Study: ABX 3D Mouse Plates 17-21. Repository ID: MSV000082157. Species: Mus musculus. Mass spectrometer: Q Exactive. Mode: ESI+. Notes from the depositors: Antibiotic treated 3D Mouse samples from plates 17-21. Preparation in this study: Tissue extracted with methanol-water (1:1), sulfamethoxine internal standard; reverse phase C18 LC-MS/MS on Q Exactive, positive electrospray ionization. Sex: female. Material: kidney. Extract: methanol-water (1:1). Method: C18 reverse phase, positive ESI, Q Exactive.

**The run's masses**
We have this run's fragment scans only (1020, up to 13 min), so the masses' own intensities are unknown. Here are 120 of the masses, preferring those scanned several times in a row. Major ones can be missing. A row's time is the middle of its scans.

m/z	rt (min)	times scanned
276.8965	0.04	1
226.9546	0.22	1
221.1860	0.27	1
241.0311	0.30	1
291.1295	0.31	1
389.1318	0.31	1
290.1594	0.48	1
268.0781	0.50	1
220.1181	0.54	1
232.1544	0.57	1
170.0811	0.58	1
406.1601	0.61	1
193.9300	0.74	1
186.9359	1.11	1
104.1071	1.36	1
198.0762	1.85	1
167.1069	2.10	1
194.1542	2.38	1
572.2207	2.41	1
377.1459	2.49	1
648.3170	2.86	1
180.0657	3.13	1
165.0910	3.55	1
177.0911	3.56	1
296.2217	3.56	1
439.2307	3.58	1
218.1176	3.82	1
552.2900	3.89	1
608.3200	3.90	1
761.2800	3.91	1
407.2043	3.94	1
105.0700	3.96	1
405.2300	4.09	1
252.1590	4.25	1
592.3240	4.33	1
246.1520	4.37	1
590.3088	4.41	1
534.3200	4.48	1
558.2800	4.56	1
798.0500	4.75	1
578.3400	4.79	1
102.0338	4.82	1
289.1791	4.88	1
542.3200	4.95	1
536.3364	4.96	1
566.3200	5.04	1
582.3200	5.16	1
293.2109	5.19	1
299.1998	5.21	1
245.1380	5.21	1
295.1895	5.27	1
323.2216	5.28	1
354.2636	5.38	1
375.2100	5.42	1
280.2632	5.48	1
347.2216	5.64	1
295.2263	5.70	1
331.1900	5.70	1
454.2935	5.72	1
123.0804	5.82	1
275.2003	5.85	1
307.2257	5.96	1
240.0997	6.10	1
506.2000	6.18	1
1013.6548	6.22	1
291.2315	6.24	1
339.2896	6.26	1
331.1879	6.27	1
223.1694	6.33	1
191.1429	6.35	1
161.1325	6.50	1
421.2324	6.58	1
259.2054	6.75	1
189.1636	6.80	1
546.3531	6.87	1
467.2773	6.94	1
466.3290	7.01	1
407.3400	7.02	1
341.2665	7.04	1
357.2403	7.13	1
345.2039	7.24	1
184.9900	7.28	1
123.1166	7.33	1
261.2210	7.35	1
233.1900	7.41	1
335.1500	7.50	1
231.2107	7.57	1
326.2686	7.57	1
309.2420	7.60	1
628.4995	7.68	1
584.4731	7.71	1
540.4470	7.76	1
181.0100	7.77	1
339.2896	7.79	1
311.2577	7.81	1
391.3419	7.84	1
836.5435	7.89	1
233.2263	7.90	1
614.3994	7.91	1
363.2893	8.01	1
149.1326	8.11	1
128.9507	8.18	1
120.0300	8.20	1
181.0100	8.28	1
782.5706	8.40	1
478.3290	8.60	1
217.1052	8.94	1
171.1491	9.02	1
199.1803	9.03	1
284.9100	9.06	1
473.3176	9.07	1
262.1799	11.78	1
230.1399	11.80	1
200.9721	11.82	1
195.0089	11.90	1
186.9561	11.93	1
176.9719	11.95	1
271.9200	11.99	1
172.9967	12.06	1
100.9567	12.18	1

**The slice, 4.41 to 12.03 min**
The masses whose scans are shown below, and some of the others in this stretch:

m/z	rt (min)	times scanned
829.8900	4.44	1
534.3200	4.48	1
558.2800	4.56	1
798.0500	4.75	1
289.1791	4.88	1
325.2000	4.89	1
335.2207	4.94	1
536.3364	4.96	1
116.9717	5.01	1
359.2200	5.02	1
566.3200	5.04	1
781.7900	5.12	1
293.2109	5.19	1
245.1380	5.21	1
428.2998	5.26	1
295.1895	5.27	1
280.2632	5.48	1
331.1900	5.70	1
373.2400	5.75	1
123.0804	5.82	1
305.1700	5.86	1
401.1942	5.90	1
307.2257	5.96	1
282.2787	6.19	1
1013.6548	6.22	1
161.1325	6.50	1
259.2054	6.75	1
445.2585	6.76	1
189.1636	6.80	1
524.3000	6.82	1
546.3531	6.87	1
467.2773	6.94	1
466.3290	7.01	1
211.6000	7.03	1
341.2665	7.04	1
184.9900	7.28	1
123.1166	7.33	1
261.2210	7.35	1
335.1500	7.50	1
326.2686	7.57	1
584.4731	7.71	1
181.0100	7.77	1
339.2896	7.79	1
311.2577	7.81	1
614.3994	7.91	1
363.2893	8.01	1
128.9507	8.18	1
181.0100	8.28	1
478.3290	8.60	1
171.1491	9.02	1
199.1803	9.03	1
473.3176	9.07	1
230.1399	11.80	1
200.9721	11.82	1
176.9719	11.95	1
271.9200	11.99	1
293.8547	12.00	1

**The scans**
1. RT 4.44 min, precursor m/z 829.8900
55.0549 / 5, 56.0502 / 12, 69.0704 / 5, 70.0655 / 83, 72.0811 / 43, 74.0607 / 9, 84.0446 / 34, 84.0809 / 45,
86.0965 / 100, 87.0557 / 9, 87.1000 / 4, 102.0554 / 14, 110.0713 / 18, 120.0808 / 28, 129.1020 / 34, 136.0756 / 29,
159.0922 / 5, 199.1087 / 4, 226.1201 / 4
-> Fragments with one fitting formula: 159.0922 C10H11N2+, 136.0756 C8H10NO+, 129.1020 C6H13N2O+, 120.0808 C8H10N+, 110.0713 C5H8N3+, 102.0554 C4H8NO2+, 87.0557 C3H7N2O+, 86.0965 C5H12N+, 84.0809 C5H10N+, 84.0446 C4H6NO+, 72.0811 C4H10N+, 70.0655 C4H8N+, 69.0704 C5H9+. Commonly read as 136.0756 (tyrosine immonium), 120.0808 (phenylalanine immonium), 110.0713 (histidine immonium), though other structures fit. No formula scored well. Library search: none.

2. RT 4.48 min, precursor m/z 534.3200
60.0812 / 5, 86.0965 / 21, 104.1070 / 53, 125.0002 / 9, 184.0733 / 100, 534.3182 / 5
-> Probably PC 18:2, C26H48NO8P, as [M+H]+. (p = 0.88).
Peak assignments: 60.0812 C3H10N+ | 86.0965 C5H12N+ | 104.1070 C5H14NO+ | 125.0002 C2H6O4P+ | 184.0733 C5H15NO4P+ | 534.3182 C26H49NO8P+ (precursor)

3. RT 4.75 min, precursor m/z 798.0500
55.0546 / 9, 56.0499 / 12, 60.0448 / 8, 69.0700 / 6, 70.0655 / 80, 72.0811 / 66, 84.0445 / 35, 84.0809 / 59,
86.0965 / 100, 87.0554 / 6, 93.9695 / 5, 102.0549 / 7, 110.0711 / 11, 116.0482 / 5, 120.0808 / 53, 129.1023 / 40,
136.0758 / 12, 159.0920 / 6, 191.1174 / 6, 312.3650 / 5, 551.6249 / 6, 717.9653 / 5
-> Fragments with one fitting formula: 159.0920 C10H11N2+, 136.0758 C8H10NO+, 129.1023 C6H13N2O+, 120.0808 C8H10N+, 110.0711 C5H8N3+, 102.0549 C4H8NO2+, 87.0554 C3H7N2O+, 86.0965 C5H12N+, 84.0809 C5H10N+, 84.0445 C4H6NO+, 72.0811 C4H10N+, 70.0655 C4H8N+, 69.0700 C5H9+, 60.0448 C2H6NO+, 56.0499 C3H6N+, 55.0546 C4H7+. Commonly read as 120.0808 (phenylalanine immonium), 86.0965 (leucine or isoleucine immonium), 84.0809 (lysine or pipecolate immonium), though other structures fit. No formula scored well. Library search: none.

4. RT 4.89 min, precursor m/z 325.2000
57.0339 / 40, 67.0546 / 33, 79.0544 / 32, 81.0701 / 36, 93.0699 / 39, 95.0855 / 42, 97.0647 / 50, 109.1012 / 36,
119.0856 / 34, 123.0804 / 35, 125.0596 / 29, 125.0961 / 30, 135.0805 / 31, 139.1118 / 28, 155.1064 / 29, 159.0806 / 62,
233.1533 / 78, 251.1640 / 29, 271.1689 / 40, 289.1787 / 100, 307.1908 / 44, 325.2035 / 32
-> Composition C18H29O5+; not identified further. Another ion of the same compound would help confirm this. (p = 0.94).
Peak assignments: 57.0339 C3H5O+ | 67.0546 C5H7+ | 79.0544 C6H7+ | 81.0701 C6H9+ | 93.0699 C7H9+ | 95.0855 C7H11+ | 97.0647 C6H9O+ | 109.1012 C8H13+ | 119.0856 C9H11+ | 123.0804 C8H11O+ | 125.0596 C7H9O2+ | 125.0961 C8H13O+ | 135.0805 C9H11O+ | 139.1118 C9H15O+ | 155.1064 C9H15O2+ | 159.0806 C11H11O+ | 233.1533 C15H21O2+ (loss of C3H8O3) | 251.1640 C15H23O3+ (loss of C3H6O2) | 271.1689 C18H23O2+ (loss of 3 H2O) | 307.1908 C18H27O4+ (loss of H2O) | 325.2035 C18H29O5+ (precursor)

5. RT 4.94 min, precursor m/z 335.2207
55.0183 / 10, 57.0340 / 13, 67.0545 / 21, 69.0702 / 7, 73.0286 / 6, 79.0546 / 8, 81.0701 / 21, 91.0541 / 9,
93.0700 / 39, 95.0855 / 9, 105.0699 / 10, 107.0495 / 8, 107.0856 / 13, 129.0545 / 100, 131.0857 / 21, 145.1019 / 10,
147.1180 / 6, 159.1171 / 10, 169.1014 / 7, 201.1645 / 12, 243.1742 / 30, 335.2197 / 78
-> Fragments with one fitting formula: 159.1171 C12H15+, 131.0857 C10H11+, 129.0545 C6H9O3+, 107.0856 C8H11+, 107.0495 C7H7O+, 105.0699 C8H9+, 95.0855 C7H11+, 93.0700 C7H9+, 91.0541 C7H7+, 81.0701 C6H9+, 79.0546 C6H7+, 73.0286 C3H5O2+, 69.0702 C5H9+, 67.0545 C5H7+, 57.0340 C3H5O+, 55.0183 C3H3O+. Candidate ion formulas, none certain: C20H31O4+, score 0.38. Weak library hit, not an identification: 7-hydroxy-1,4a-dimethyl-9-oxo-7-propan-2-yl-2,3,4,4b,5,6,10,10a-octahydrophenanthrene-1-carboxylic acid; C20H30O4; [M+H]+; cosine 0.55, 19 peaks.

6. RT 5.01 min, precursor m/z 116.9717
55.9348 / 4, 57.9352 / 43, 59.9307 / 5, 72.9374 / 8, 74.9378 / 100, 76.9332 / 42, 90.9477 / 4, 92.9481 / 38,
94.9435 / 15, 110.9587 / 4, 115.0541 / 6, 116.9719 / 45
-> Reads as inorganic or metal-containing ion. (p = 0.80)

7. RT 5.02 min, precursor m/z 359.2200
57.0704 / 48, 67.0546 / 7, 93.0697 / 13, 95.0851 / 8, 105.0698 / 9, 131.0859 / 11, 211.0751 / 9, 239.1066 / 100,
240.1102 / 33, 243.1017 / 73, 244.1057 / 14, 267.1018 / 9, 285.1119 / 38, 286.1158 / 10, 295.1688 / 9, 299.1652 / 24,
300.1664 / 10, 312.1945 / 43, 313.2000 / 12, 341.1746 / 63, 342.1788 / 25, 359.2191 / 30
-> Fragments with one fitting formula: 131.0859 C10H11+, 105.0698 C8H9+, 95.0851 C7H11+, 93.0697 C7H9+, 67.0546 C5H7+, 57.0704 C4H9+. No formula scored well. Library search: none.

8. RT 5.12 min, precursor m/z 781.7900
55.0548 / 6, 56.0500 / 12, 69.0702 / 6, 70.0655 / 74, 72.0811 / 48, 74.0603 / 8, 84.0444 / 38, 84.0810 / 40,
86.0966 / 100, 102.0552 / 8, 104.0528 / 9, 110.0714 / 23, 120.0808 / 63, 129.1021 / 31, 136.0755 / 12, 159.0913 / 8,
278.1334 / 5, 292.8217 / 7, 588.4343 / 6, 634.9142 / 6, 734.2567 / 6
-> Fragments with one fitting formula: 159.0913 C10H11N2+, 136.0755 C8H10NO+, 129.1021 C6H13N2O+, 120.0808 C8H10N+, 110.0714 C5H8N3+, 102.0552 C4H8NO2+, 86.0966 C5H12N+, 84.0810 C5H10N+, 84.0444 C4H6NO+, 74.0603 C3H8NO+, 72.0811 C4H10N+, 70.0655 C4H8N+, 69.0702 C5H9+, 55.0548 C4H7+. Commonly read as 120.0808 (phenylalanine immonium), 110.0714 (histidine immonium), 86.0966 (leucine or isoleucine immonium), though other structures fit. No formula scored well. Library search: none.

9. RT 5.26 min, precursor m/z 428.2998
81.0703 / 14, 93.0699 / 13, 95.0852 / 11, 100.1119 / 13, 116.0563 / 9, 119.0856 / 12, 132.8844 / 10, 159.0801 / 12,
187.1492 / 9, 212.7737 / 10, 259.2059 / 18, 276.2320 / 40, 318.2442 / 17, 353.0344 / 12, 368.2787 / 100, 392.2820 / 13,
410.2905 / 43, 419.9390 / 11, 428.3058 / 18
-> Tentative composition C23H42NO6+. (p = 0.66).
Peak assignments: 81.0703 C6H9+ | 93.0699 C7H9+ | 95.0852 C7H11+ | 100.1119 C6H14N+ | 119.0856 C9H11+ | 159.0801 C11H11O+ | 276.2320 C18H30NO+ | 368.2787 C21H38NO4+ (loss of C2H4O2) | 410.2905 C23H40NO5+ (loss of H2O) | 428.3058 C23H42NO6+ (precursor)

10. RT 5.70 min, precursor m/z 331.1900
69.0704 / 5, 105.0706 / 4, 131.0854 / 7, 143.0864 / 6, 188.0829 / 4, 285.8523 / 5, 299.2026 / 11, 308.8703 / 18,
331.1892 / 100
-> Tentative composition C20H27O4+.

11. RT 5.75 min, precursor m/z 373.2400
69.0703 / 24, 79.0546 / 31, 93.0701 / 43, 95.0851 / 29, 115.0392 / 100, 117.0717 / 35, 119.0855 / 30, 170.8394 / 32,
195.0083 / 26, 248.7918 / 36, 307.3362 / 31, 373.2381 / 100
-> Fragments with one fitting formula: 119.0855 C9H11+, 115.0392 C5H7O3+, 95.0851 C7H11+, 93.0701 C7H9+, 79.0546 C6H7+, 69.0703 C5H9+. No formula scored well. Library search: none.

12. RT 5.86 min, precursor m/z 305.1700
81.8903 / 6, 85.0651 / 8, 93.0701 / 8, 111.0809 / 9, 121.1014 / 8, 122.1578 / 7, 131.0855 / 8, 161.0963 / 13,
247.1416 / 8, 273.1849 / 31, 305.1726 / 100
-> Fragments with one fitting formula: 131.0855 C10H11+, 121.1014 C9H13+, 111.0809 C7H11O+, 93.0701 C7H9+, 85.0651 C5H9O+. No formula scored well. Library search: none.

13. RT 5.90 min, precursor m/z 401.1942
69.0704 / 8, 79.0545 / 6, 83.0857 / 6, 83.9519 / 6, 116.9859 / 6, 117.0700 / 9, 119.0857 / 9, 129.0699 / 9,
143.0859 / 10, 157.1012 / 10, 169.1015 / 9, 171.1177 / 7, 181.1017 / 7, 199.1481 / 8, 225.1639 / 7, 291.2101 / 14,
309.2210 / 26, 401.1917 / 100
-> Fragments with one fitting formula: 169.1015 C13H13+, 157.1012 C12H13+, 143.0859 C11H11+, 129.0699 C10H9+, 119.0857 C9H11+, 117.0700 C9H9+, 83.0857 C6H11+, 79.0545 C6H7+, 69.0704 C5H9+. No formula scored well. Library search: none.

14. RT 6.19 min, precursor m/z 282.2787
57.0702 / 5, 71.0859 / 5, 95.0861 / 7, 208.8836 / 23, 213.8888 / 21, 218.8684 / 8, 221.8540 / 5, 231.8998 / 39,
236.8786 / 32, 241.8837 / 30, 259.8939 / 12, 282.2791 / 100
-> Fragments with one fitting formula: 71.0859 C5H11+, 57.0702 C4H9+. No formula scored well. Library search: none.

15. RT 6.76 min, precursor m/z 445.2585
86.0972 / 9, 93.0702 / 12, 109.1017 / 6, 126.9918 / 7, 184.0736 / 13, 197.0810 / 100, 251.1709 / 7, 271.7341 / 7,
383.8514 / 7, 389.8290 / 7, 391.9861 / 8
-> Composition C26H37O6+; not identified further. This scan alone may not settle the call. (p = 0.94).
Peak assignments: 93.0702 C7H9+ | 109.1017 C8H13+ | 197.0810 C10H13O4+

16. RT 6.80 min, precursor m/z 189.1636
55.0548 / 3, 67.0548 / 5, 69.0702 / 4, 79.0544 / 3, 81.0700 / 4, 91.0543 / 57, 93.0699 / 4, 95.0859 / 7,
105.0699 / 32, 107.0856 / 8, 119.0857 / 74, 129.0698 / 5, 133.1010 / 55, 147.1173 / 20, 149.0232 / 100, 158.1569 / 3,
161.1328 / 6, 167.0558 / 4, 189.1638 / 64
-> Composition C14H21+; not identified further. (p = 1.00).
Peak assignments: 67.0548 C5H7+ | 91.0543 C7H7+ (loss of C7H14) | 95.0859 C7H11+ (loss of C7H10) | 105.0699 C8H9+ (loss of C6H12) | 107.0856 C8H11+ (loss of C6H10) | 119.0857 C9H11+ (loss of C5H10) | 133.1010 C10H13+ (loss of C4H8) | 147.1173 C11H15+ (loss of C3H6) | 161.1328 C12H17+ (loss of C2H4) | 189.1638 C14H21+ (precursor)
Structure candidates for C14H22O [M+H-H2O]+, most likely first: C=C(C)C1CCC2(C)CCC(O)C=C2C1 (0.09) | CC1(O)CCC2C=CCC3C(C21)C3(C)C (in silico) (0.03) | CC1=CC2(C=CC(C)O2)C(C(C)C)CC1 (0.03) | not listed (0.85)

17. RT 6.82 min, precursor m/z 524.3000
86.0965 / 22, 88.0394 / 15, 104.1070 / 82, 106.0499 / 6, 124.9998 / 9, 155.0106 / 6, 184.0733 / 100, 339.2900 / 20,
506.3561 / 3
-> Tentatively the lipid LPS 18:1 (C24H46NO9P, [M+H]+). This scan alone may not settle the call. (p = 0.69).
Peak assignments: 86.0965 C5H12N+ | 88.0394 C3H6NO2+ | 104.1070 C5H14NO+ | 106.0499 C3H8NO3+ | 124.9998 C2H6O4P+ | 155.0106 C3H8O5P+ | 184.0733 C5H15NO4P+ | 339.2900 C21H39O3+

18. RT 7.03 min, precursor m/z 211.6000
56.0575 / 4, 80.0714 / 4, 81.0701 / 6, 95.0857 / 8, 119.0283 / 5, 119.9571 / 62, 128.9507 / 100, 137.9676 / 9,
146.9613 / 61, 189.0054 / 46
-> Reads as inorganic or metal-containing ion. (p = 0.65)

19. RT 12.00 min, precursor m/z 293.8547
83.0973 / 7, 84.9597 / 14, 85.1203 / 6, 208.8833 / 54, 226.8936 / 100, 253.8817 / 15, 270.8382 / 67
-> Reads as inorganic or metal-containing ion. (p = 0.80)

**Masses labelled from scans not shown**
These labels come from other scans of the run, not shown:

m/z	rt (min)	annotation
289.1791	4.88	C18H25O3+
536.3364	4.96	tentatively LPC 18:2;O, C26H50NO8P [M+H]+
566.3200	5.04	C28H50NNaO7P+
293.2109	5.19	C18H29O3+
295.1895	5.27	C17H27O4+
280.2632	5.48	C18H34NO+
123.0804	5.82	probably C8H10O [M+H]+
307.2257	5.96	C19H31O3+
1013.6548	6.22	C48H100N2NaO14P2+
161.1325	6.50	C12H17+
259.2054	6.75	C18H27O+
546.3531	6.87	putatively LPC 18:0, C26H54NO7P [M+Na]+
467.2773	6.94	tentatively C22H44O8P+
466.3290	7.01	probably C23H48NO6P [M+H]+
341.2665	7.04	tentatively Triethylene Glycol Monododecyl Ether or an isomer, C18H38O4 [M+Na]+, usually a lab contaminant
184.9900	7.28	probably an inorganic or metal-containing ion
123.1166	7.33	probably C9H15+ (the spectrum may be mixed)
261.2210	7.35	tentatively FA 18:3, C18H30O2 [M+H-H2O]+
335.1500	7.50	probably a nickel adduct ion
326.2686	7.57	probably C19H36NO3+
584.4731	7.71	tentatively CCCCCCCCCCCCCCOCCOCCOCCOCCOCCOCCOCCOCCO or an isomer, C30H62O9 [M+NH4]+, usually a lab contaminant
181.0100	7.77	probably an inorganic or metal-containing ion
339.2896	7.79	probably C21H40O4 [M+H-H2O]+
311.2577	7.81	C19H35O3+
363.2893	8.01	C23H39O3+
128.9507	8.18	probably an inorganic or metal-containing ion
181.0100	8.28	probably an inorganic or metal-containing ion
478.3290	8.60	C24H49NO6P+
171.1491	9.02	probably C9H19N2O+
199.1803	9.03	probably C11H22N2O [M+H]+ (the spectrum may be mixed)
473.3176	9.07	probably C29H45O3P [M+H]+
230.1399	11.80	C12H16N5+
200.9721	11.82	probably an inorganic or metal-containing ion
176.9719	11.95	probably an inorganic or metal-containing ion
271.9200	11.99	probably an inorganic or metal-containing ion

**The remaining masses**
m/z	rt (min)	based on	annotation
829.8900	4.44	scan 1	unlabelled
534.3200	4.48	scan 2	likely PC 18:2, C26H48NO8P [M+H]+
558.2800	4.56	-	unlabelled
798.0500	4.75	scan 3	unlabelled
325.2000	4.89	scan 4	probably C18H29O5+
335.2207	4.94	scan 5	unlabelled
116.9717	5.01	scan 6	probably an inorganic or metal-containing ion
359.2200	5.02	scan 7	unlabelled
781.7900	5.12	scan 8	unlabelled
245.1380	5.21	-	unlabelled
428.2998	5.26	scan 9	tentatively C23H42NO6+
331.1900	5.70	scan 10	tentatively C20H27O4+
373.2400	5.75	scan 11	unlabelled
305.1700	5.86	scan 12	unlabelled
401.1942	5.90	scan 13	unlabelled
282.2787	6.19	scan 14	unlabelled
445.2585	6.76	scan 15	probably C26H37O6+
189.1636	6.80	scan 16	C14H21+
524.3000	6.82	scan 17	tentatively LPS 18:1, C24H46NO9P [M+H]+
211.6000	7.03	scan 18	probably an inorganic or metal-containing ion
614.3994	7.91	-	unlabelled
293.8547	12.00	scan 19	probably an inorganic or metal-containing ion